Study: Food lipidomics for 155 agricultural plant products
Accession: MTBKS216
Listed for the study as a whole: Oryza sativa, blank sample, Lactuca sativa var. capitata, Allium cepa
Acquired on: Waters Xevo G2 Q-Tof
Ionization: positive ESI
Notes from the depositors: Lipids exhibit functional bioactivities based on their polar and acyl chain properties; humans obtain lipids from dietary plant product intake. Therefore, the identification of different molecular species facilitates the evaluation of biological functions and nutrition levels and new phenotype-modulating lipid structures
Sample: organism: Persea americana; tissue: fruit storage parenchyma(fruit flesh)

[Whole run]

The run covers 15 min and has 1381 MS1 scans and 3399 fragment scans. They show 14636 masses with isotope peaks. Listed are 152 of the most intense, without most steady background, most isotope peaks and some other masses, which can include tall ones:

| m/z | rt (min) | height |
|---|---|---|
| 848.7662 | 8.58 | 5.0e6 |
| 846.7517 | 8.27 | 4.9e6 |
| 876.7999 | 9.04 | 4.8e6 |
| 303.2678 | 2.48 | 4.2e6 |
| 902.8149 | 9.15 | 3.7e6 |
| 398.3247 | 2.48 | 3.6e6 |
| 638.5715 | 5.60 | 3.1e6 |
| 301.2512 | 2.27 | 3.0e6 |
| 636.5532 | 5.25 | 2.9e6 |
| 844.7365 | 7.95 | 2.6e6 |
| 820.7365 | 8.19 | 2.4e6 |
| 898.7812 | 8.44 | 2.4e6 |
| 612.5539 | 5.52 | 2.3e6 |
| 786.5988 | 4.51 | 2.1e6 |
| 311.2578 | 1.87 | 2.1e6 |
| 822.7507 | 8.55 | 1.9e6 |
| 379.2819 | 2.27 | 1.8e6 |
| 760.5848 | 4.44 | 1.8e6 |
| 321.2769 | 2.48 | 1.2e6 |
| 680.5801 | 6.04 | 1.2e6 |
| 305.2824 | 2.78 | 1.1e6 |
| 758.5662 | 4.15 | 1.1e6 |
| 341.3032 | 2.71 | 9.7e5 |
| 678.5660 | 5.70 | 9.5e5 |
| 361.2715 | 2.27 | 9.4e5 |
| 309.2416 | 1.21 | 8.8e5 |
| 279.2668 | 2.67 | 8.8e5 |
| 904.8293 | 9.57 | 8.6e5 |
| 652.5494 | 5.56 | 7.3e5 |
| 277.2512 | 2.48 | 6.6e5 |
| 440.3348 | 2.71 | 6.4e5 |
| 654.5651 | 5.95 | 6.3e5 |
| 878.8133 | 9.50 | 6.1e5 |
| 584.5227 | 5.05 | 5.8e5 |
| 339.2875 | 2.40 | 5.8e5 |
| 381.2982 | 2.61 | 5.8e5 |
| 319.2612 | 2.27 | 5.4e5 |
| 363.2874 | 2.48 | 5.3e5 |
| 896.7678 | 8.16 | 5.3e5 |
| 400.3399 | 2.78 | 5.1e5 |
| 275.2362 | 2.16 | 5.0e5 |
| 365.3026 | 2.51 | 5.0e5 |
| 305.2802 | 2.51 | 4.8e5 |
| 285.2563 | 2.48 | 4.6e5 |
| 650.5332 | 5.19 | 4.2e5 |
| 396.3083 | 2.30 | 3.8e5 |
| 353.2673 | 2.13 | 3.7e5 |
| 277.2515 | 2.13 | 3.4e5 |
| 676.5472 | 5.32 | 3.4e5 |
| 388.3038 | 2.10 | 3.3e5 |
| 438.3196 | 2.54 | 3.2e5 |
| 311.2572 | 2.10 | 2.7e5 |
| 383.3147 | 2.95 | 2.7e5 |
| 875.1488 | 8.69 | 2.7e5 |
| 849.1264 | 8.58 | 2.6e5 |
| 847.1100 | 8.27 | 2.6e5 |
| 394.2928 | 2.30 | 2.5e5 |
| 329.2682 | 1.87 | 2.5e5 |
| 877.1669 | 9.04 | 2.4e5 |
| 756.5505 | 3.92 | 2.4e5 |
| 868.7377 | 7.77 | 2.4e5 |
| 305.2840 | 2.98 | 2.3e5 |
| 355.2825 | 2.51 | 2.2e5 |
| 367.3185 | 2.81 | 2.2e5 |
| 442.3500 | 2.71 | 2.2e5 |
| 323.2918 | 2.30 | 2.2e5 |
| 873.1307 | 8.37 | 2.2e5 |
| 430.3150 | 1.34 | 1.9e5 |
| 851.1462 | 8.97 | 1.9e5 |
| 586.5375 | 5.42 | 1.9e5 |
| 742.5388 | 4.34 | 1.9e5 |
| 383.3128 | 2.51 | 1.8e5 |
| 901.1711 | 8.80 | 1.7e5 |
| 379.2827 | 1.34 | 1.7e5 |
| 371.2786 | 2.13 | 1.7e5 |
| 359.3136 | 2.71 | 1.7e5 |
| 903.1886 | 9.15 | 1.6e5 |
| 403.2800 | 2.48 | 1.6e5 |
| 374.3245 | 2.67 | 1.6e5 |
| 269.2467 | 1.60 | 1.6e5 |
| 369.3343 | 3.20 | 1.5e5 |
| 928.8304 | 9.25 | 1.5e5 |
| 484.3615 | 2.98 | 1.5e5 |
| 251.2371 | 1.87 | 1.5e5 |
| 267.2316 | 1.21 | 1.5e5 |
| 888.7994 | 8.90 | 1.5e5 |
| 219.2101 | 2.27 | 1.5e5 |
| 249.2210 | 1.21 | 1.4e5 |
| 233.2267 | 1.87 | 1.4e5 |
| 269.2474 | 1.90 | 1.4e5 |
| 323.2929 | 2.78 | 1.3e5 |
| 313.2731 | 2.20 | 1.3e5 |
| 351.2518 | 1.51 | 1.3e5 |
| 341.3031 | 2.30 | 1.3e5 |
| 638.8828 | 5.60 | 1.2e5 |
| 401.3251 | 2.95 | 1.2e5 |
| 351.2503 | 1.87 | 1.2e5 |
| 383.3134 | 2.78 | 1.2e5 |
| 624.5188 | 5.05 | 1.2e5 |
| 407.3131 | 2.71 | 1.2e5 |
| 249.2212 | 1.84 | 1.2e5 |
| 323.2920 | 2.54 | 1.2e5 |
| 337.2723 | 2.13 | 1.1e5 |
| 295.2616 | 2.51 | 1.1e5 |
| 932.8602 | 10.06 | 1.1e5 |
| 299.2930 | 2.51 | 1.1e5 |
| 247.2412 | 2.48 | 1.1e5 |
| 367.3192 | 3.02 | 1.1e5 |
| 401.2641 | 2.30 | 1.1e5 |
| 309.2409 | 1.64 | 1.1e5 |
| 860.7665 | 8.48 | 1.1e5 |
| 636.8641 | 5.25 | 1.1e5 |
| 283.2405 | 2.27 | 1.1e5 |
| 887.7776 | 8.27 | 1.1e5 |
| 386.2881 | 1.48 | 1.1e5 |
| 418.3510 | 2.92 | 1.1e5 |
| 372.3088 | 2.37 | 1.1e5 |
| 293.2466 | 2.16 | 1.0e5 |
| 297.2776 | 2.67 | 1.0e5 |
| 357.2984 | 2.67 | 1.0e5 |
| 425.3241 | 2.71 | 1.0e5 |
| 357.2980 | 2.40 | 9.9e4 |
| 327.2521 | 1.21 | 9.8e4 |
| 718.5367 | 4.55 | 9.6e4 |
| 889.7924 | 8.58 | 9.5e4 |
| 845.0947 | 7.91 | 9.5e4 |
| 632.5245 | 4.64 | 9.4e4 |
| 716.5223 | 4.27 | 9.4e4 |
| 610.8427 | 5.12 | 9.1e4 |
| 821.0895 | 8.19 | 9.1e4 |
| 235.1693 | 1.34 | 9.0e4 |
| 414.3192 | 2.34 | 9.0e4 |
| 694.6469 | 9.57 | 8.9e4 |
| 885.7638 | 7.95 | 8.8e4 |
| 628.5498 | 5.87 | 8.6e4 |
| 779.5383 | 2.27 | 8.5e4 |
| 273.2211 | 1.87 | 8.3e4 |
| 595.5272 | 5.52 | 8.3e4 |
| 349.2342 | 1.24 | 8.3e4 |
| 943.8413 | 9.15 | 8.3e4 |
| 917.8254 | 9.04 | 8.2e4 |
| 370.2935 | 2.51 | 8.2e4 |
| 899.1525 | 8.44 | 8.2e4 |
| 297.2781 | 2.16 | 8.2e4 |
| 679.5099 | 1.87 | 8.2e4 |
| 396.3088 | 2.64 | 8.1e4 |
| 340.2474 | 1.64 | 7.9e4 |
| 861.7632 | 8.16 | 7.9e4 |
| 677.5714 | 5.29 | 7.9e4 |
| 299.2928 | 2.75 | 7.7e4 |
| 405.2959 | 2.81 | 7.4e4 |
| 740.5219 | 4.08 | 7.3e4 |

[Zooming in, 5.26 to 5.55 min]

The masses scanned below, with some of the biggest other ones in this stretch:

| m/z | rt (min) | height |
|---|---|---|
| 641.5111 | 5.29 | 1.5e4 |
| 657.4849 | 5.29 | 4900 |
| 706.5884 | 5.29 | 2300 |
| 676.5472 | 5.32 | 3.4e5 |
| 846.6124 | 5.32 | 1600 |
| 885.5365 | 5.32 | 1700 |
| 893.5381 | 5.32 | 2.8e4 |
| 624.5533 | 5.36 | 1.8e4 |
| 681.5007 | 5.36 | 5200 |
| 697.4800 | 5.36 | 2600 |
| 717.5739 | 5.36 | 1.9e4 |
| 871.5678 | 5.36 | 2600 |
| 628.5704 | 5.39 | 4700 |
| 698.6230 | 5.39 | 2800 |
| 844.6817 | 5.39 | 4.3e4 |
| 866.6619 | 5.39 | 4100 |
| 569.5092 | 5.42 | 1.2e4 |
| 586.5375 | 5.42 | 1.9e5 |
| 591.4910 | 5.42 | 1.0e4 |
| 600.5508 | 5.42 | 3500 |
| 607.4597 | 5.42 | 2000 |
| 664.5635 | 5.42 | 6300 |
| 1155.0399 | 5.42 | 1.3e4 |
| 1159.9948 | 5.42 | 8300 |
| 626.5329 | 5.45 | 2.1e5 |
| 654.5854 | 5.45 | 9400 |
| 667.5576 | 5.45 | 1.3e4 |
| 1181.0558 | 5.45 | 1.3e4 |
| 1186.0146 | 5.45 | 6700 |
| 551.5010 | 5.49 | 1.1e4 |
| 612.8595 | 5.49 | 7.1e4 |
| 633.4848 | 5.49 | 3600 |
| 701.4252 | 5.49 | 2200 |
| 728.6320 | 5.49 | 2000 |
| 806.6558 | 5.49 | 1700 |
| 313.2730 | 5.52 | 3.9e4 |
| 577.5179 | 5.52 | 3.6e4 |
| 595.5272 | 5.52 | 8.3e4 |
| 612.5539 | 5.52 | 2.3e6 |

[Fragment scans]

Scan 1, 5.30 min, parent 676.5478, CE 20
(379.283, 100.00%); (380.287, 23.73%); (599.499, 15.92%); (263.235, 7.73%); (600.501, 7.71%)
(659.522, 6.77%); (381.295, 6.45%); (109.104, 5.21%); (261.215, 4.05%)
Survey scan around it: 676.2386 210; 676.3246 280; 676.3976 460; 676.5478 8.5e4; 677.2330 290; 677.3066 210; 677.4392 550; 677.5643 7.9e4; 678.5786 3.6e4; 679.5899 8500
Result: Ion formula probably C41H74NO6+. A better scan would help confirm this. Confidence 0.83.
Assigned peaks:
  263.235 = C18H31O+
  379.283 = C23H39O4+
  659.522 = C41H71O6+ (loss of NH3)

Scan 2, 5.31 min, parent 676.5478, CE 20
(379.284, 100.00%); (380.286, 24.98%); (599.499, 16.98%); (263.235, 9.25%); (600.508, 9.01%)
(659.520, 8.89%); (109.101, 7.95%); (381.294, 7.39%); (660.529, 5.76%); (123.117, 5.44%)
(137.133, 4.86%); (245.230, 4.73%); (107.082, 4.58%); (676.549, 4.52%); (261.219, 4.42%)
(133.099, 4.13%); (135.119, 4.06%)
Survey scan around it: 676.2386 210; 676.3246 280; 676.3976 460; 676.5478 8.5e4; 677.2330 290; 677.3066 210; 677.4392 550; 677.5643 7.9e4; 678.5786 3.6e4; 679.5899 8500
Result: Ion formula probably C41H74NO6+.
Assigned peaks:
  109.101 = C8H13+
  137.133 = C10H17+
  379.284 = C23H39O4+
  659.520 = C41H71O6+ (loss of NH3)
  676.549 = C41H74NO6+ (precursor)

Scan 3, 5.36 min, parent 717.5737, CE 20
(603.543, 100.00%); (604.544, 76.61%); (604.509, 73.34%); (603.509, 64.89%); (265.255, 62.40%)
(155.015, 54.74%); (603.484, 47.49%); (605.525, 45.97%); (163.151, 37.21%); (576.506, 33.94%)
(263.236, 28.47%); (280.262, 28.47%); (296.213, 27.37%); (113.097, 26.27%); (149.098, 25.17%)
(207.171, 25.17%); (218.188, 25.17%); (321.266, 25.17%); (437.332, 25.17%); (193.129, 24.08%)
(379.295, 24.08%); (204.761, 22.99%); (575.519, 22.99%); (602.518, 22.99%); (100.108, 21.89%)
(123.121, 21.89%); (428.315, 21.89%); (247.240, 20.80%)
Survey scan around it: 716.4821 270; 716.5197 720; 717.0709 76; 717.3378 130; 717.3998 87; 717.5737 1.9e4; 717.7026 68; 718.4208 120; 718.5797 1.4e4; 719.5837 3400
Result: The ion is C43H77N2O6+. Another ion of the same compound would help confirm this. Confidence 0.97.
Assigned peaks:
  113.097 = C7H13O+
  207.171 = C9H23N2O3+
  263.236 = C18H31O+
  280.262 = C18H34NO+
  296.213 = C21H28O+•
  321.266 = C20H35NO2+•
  379.295 = C22H39N2O3+
  428.315 = C27H42NO3+
  575.519 = C41H67O+
  603.509 = C37H67N2O4+
  604.509 = C41H66NO2+
  604.544 = C42H70NO+
  605.525 = C37H69N2O4+

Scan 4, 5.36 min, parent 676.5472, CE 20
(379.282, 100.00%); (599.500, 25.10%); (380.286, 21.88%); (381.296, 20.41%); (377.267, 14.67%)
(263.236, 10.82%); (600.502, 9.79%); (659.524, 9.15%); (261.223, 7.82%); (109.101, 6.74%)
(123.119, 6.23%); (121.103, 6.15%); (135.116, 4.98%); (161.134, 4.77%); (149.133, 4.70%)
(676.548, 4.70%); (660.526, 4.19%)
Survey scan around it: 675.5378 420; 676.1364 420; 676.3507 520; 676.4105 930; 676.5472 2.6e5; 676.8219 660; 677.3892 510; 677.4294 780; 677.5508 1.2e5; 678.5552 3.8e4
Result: Ion formula probably C41H74NO6+.
Assigned peaks:
  109.101 = C8H13+
  149.133 = C11H17+
  161.134 = C12H17+
  261.223 = C18H29O+
  263.236 = C18H31O+
  377.267 = C23H37O4+
  379.282 = C23H39O4+
  599.500 = C39H67O4+ (loss of C2H7NO2)
  659.524 = C41H71O6+ (loss of NH3)
  676.548 = C41H74NO6+ (precursor)

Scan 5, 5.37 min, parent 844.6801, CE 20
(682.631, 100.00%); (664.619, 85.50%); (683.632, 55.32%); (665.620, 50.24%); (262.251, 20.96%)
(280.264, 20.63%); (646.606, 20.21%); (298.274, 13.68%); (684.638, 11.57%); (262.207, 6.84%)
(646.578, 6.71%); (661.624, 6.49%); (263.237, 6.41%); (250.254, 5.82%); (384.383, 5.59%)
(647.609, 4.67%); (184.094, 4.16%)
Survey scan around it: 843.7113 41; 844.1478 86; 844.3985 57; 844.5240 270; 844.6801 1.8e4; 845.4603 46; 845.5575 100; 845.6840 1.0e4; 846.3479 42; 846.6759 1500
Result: Likely formula C48H93NO10 ([M+H]+, ion C48H94NO10+). Confidence 0.96. Likely class: Sphingolipids.
Assigned peaks:
  250.254 = C17H32N+
  263.237 = C18H31O+
  280.264 = C18H34NO+
  298.274 = C18H36NO2+
  384.383 = C24H50NO2+
  646.606 = C46H78O+•
  661.624 = C47H81O+
  664.619 = C46H80O2+•
  665.620 = C46H81O2+
  682.631 = C42H84NO5+
  683.632 = C46H83O3+

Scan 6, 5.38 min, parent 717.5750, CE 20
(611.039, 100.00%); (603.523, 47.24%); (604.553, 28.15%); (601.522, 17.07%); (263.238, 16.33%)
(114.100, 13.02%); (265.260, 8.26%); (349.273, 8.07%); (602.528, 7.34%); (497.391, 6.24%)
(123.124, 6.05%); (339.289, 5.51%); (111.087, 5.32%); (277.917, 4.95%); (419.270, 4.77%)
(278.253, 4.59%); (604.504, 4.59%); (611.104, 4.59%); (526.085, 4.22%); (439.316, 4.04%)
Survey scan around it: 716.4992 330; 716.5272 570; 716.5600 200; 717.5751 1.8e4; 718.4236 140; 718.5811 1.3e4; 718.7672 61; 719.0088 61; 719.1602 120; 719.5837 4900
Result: The ion is C43H77N2O6+. Another ion of the same compound would help confirm this.

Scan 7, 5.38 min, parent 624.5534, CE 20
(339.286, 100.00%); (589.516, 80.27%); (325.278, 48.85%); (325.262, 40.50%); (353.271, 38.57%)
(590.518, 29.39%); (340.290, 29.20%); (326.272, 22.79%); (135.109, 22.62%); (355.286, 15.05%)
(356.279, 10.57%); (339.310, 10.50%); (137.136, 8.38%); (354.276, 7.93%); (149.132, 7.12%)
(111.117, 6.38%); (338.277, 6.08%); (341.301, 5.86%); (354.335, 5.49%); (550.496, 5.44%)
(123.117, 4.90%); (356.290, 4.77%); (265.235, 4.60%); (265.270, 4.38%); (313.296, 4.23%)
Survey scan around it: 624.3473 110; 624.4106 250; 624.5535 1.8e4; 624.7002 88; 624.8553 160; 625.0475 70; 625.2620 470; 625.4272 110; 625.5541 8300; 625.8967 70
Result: The ion is C38H74NO5+. Confidence 0.98.
Assigned peaks:
  111.117 = C8H15+
  149.132 = C11H17+
  325.278 = C23H35N+•
  353.271 = C21H37O4+
  354.335 = C22H44NO2+
  355.286 = C21H39O4+
  356.279 = C20H38NO4+
  589.516 = C38H69O4+ (loss of H2O + NH3)

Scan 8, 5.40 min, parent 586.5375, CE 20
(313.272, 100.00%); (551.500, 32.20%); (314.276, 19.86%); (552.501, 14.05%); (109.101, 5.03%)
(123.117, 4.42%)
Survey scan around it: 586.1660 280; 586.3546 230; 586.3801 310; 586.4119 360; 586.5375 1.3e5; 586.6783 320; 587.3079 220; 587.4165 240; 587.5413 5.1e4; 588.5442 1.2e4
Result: diacylglycerol; DG 16:0_16:0; C35H68O5; [M+NH4]+.
Assigned peaks:
  109.101 = C8H13+
  313.272 = C19H37O3+
  551.500 = C35H67O4+ (loss of H2O + NH3)

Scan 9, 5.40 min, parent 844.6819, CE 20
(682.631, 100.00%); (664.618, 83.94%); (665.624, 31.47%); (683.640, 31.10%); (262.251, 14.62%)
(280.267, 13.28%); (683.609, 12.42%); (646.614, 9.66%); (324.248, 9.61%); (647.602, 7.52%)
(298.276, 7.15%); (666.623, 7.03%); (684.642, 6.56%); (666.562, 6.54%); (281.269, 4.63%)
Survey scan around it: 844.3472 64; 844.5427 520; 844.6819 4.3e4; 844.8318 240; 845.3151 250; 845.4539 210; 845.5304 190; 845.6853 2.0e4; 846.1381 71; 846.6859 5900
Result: Likely formula C48H93NO10 ([M+H]+, ion C48H94NO10+). Confidence 0.96.
Assigned peaks:
  262.251 = C18H32N+
  298.276 = C18H36NO2+
  646.614 = C42H80NO3+
  664.618 = C46H80O2+•
  682.631 = C42H84NO5+

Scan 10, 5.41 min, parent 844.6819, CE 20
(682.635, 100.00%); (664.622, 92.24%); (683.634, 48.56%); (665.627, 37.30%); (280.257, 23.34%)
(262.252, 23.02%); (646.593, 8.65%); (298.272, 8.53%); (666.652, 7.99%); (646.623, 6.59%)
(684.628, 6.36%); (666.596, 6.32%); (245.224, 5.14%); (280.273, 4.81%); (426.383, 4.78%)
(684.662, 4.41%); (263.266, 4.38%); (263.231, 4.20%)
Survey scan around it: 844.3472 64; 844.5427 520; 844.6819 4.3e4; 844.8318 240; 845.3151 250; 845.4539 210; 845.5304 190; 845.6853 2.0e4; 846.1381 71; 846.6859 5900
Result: Likely formula C48H93NO10 ([M+H]+, ion C48H94NO10+). Confidence 0.96.
Assigned peaks:
  262.252 = C18H32N+
  664.622 = C42H82NO4+
  666.652 = C46H84NO+
  682.635 = C42H84NO5+
  683.634 = C46H83O3+
  684.628 = C45H82NO3+

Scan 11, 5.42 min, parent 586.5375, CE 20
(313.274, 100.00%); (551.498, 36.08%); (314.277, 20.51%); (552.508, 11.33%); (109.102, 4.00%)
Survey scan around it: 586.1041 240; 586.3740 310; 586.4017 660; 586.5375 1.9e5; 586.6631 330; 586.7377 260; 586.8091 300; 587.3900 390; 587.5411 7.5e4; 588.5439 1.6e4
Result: Fragments are those of a diacylglycerol. Mass fits DG 16:0_16:0, C35H68O5, as [M+NH4]+. The spectrum gives chain length, not branching or attachment site.
Assigned peaks:
  109.102 = C8H13+
  313.274 = C19H37O3+

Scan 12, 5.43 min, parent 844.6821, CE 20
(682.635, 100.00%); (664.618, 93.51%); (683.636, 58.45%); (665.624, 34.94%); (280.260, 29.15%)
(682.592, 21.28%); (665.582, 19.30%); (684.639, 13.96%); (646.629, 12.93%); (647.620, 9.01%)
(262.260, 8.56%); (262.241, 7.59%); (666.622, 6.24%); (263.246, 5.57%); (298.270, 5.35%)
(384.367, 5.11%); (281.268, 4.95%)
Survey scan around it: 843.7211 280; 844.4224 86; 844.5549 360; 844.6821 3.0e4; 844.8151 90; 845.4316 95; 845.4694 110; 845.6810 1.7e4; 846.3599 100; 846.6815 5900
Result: Likely formula C48H93NO10 ([M+H]+, ion C48H94NO10+). Confidence 0.94.
Assigned peaks:
  646.629 = C46H80N+
  664.618 = C46H80O2+•
  666.622 = C45H80NO2+
  682.592 = C45H78O4+•
  682.635 = C42H84NO5+
  683.636 = C46H83O3+

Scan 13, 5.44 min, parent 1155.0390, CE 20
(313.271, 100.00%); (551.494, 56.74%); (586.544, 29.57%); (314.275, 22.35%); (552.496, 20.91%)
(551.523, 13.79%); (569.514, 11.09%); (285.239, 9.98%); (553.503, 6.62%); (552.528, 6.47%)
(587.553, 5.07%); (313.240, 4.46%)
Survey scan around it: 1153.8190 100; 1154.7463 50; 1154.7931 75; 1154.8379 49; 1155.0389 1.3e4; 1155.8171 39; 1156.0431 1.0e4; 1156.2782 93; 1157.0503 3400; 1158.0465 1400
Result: Elutes with scan 8, and the two masses fit one molecule, C35H68O5, as [M+NH4]+ there and [2M+NH4]+ here. So this ion is probably C70H140NO10+.

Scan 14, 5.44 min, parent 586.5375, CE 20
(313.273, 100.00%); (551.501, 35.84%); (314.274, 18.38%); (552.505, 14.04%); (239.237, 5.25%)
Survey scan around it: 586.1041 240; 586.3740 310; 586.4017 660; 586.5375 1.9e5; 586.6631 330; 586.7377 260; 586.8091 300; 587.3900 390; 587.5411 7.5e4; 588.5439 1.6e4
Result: diacylglycerol; DG 16:0_16:0; C35H68O5; [M+NH4]+. Branching and the place of the chain on the backbone are not determined.
Assigned peaks:
  239.237 = C16H31O+
  313.273 = C19H37O3+
  551.501 = C35H67O4+ (loss of H2O + NH3)

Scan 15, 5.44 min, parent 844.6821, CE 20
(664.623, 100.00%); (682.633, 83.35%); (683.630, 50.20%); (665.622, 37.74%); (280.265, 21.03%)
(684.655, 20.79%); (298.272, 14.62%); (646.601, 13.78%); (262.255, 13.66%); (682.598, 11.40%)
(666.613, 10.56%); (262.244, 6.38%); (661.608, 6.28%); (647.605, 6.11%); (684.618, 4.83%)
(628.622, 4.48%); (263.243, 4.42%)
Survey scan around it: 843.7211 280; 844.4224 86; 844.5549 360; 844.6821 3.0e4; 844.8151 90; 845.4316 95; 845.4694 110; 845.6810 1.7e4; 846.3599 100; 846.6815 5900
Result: Likely formula C48H93NO10 ([M+H]+, ion C48H94NO10+). Confidence 0.94.
Assigned peaks:
  280.265 = C18H34NO+
  298.272 = C18H36NO2+
  628.622 = C39H82NO4+
  646.601 = C38H80NO6+
  664.623 = C42H82NO4+
  665.622 = C46H81O2+
  682.598 = C41H80NO6+
  682.633 = C42H84NO5+
  683.630 = C46H83O3+
  684.618 = C41H82NO6+
  684.655 = C42H86NO5+

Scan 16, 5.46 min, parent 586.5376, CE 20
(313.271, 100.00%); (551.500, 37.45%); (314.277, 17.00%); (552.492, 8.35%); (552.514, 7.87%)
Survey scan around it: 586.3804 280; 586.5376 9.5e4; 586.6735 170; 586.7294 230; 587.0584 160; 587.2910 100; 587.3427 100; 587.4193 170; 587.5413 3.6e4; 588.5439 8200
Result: Lipid: DG 16:0_16:0 (C35H68O5, [M+NH4]+).

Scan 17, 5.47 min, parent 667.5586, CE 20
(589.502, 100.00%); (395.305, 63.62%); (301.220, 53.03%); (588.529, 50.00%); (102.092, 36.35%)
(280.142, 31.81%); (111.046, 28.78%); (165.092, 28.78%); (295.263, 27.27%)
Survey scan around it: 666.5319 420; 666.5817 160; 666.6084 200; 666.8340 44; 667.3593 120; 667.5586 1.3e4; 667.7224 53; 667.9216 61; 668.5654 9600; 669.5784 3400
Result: The ion is C39H75N2O6+. Another ion of the same compound would help confirm this. Confidence 0.98.
Assigned peaks:
  102.092 = C5H12NO+
  165.092 = C10H13O2+
  280.142 = C14H20N2O4+•
  295.263 = C19H35O2+
  395.305 = C23H41NO4+•

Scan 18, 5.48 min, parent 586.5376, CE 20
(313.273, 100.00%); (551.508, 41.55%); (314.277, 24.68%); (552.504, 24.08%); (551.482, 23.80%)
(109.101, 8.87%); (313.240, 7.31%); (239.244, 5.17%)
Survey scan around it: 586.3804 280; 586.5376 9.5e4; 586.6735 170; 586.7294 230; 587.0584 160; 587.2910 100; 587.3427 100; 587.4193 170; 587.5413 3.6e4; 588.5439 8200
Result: Level 3: DG 16:0_16:0 | C35H68O5 | [M+NH4]+.
Assigned peaks:
  109.101 = C8H13+
  313.273 = C19H37O3+

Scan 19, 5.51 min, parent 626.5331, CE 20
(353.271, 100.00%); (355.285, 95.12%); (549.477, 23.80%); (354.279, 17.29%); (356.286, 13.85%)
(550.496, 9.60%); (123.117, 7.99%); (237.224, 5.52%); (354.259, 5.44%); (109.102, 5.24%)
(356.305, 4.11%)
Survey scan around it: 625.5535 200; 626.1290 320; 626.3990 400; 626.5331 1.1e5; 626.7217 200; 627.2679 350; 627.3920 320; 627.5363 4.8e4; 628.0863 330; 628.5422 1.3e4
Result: The ion is C37H72NO6+. Confidence 1.00. Likely class: Glycerolipids.
Assigned peaks:
  109.102 = C8H13+
  353.271 = C21H37O4+
  355.285 = C21H39O4+
  549.477 = C34H63NO4+•

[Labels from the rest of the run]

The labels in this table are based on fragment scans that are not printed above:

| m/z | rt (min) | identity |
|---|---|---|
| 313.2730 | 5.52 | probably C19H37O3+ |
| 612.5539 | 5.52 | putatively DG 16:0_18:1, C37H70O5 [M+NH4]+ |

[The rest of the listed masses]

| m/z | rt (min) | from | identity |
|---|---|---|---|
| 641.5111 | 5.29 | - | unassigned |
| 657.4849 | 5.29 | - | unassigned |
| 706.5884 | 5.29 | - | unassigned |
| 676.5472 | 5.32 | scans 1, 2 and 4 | tentatively C41H74NO6+, which with 681.5007 and 697.4800 fits [M+NH4]+ of C41H70O6 |
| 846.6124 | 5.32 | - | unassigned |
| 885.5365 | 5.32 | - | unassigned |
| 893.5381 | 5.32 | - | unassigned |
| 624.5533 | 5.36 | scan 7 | C38H74NO5+ |
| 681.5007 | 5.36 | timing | probably [M+Na]+ of the molecule that gives 676.5472 (tentatively C41H70O6) |
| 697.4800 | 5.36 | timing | probably [M+K]+ of the molecule that gives 676.5472 (tentatively C41H70O6) |
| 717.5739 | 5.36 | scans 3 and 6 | probably C43H77N2O6+ |
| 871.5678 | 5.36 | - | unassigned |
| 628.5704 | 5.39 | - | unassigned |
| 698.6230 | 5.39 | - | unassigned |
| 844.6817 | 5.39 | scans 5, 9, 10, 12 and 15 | probably C48H93NO10 [M+H]+ |
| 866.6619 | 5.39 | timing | probably [M+Na]+ of the molecule that gives 844.6817 (C48H93NO10) |
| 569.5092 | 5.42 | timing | probably [M+H]+ of the molecule that gives 586.5375 (DG 16:0_16:0) |
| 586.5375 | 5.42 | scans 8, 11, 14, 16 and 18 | DG 16:0_16:0, C35H68O5 [M+NH4]+ |
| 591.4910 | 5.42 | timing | probably [M+Na]+ of the molecule that gives 586.5375 (DG 16:0_16:0) |
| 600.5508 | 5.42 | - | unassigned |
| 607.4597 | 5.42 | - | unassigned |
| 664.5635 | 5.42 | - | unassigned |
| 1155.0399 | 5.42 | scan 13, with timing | probably [2M+NH4]+ of the molecule that gives 586.5375 (DG 16:0_16:0) |
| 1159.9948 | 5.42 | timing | probably [2M+Na]+ of the molecule that gives 586.5375 (DG 16:0_16:0) |
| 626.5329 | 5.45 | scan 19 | C37H72NO6+ |
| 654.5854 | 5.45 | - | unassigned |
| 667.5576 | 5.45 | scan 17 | probably C39H75N2O6+ |
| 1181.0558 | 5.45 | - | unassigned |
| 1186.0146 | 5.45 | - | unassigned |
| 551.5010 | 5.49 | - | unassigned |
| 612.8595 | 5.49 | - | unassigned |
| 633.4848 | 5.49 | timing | probably [M+K]+ of the molecule that gives 612.5539 (putatively DG 16:0_18:1) |
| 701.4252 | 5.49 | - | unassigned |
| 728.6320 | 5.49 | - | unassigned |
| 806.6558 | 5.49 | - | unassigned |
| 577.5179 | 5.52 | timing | probably [M+H-H2O]+ of the molecule that gives 612.5539 (putatively DG 16:0_18:1) |
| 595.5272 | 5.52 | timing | probably [M+H]+ of the molecule that gives 612.5539 (putatively DG 16:0_18:1) |

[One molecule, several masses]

- At 5.32 min, 3 masses probably come from one molecule, C41H70O6: 676.5472 [M+NH4]+, 681.5007 [M+Na]+ and 697.4800 [M+K]+.
- At 5.39 min, 2 masses probably come from one molecule, C48H93NO10: 844.6817 [M+H]+ and 866.6619 [M+Na]+.
- At 5.42 min, 5 masses probably come from one molecule, DG 16:0_16:0 (C35H68O5): 586.5375 [M+NH4]+, 569.5092 [M+H]+, 591.4910 [M+Na]+, 1159.9948 [2M+Na]+ and 1155.0399 [2M+NH4]+.
- At 5.52 min, 4 masses probably come from one molecule, putatively DG 16:0_18:1 (C37H70O5): 612.5539 [M+NH4]+, 595.5272 [M+H]+, 633.4848 [M+K]+ and 577.5179 [M+H-H2O]+.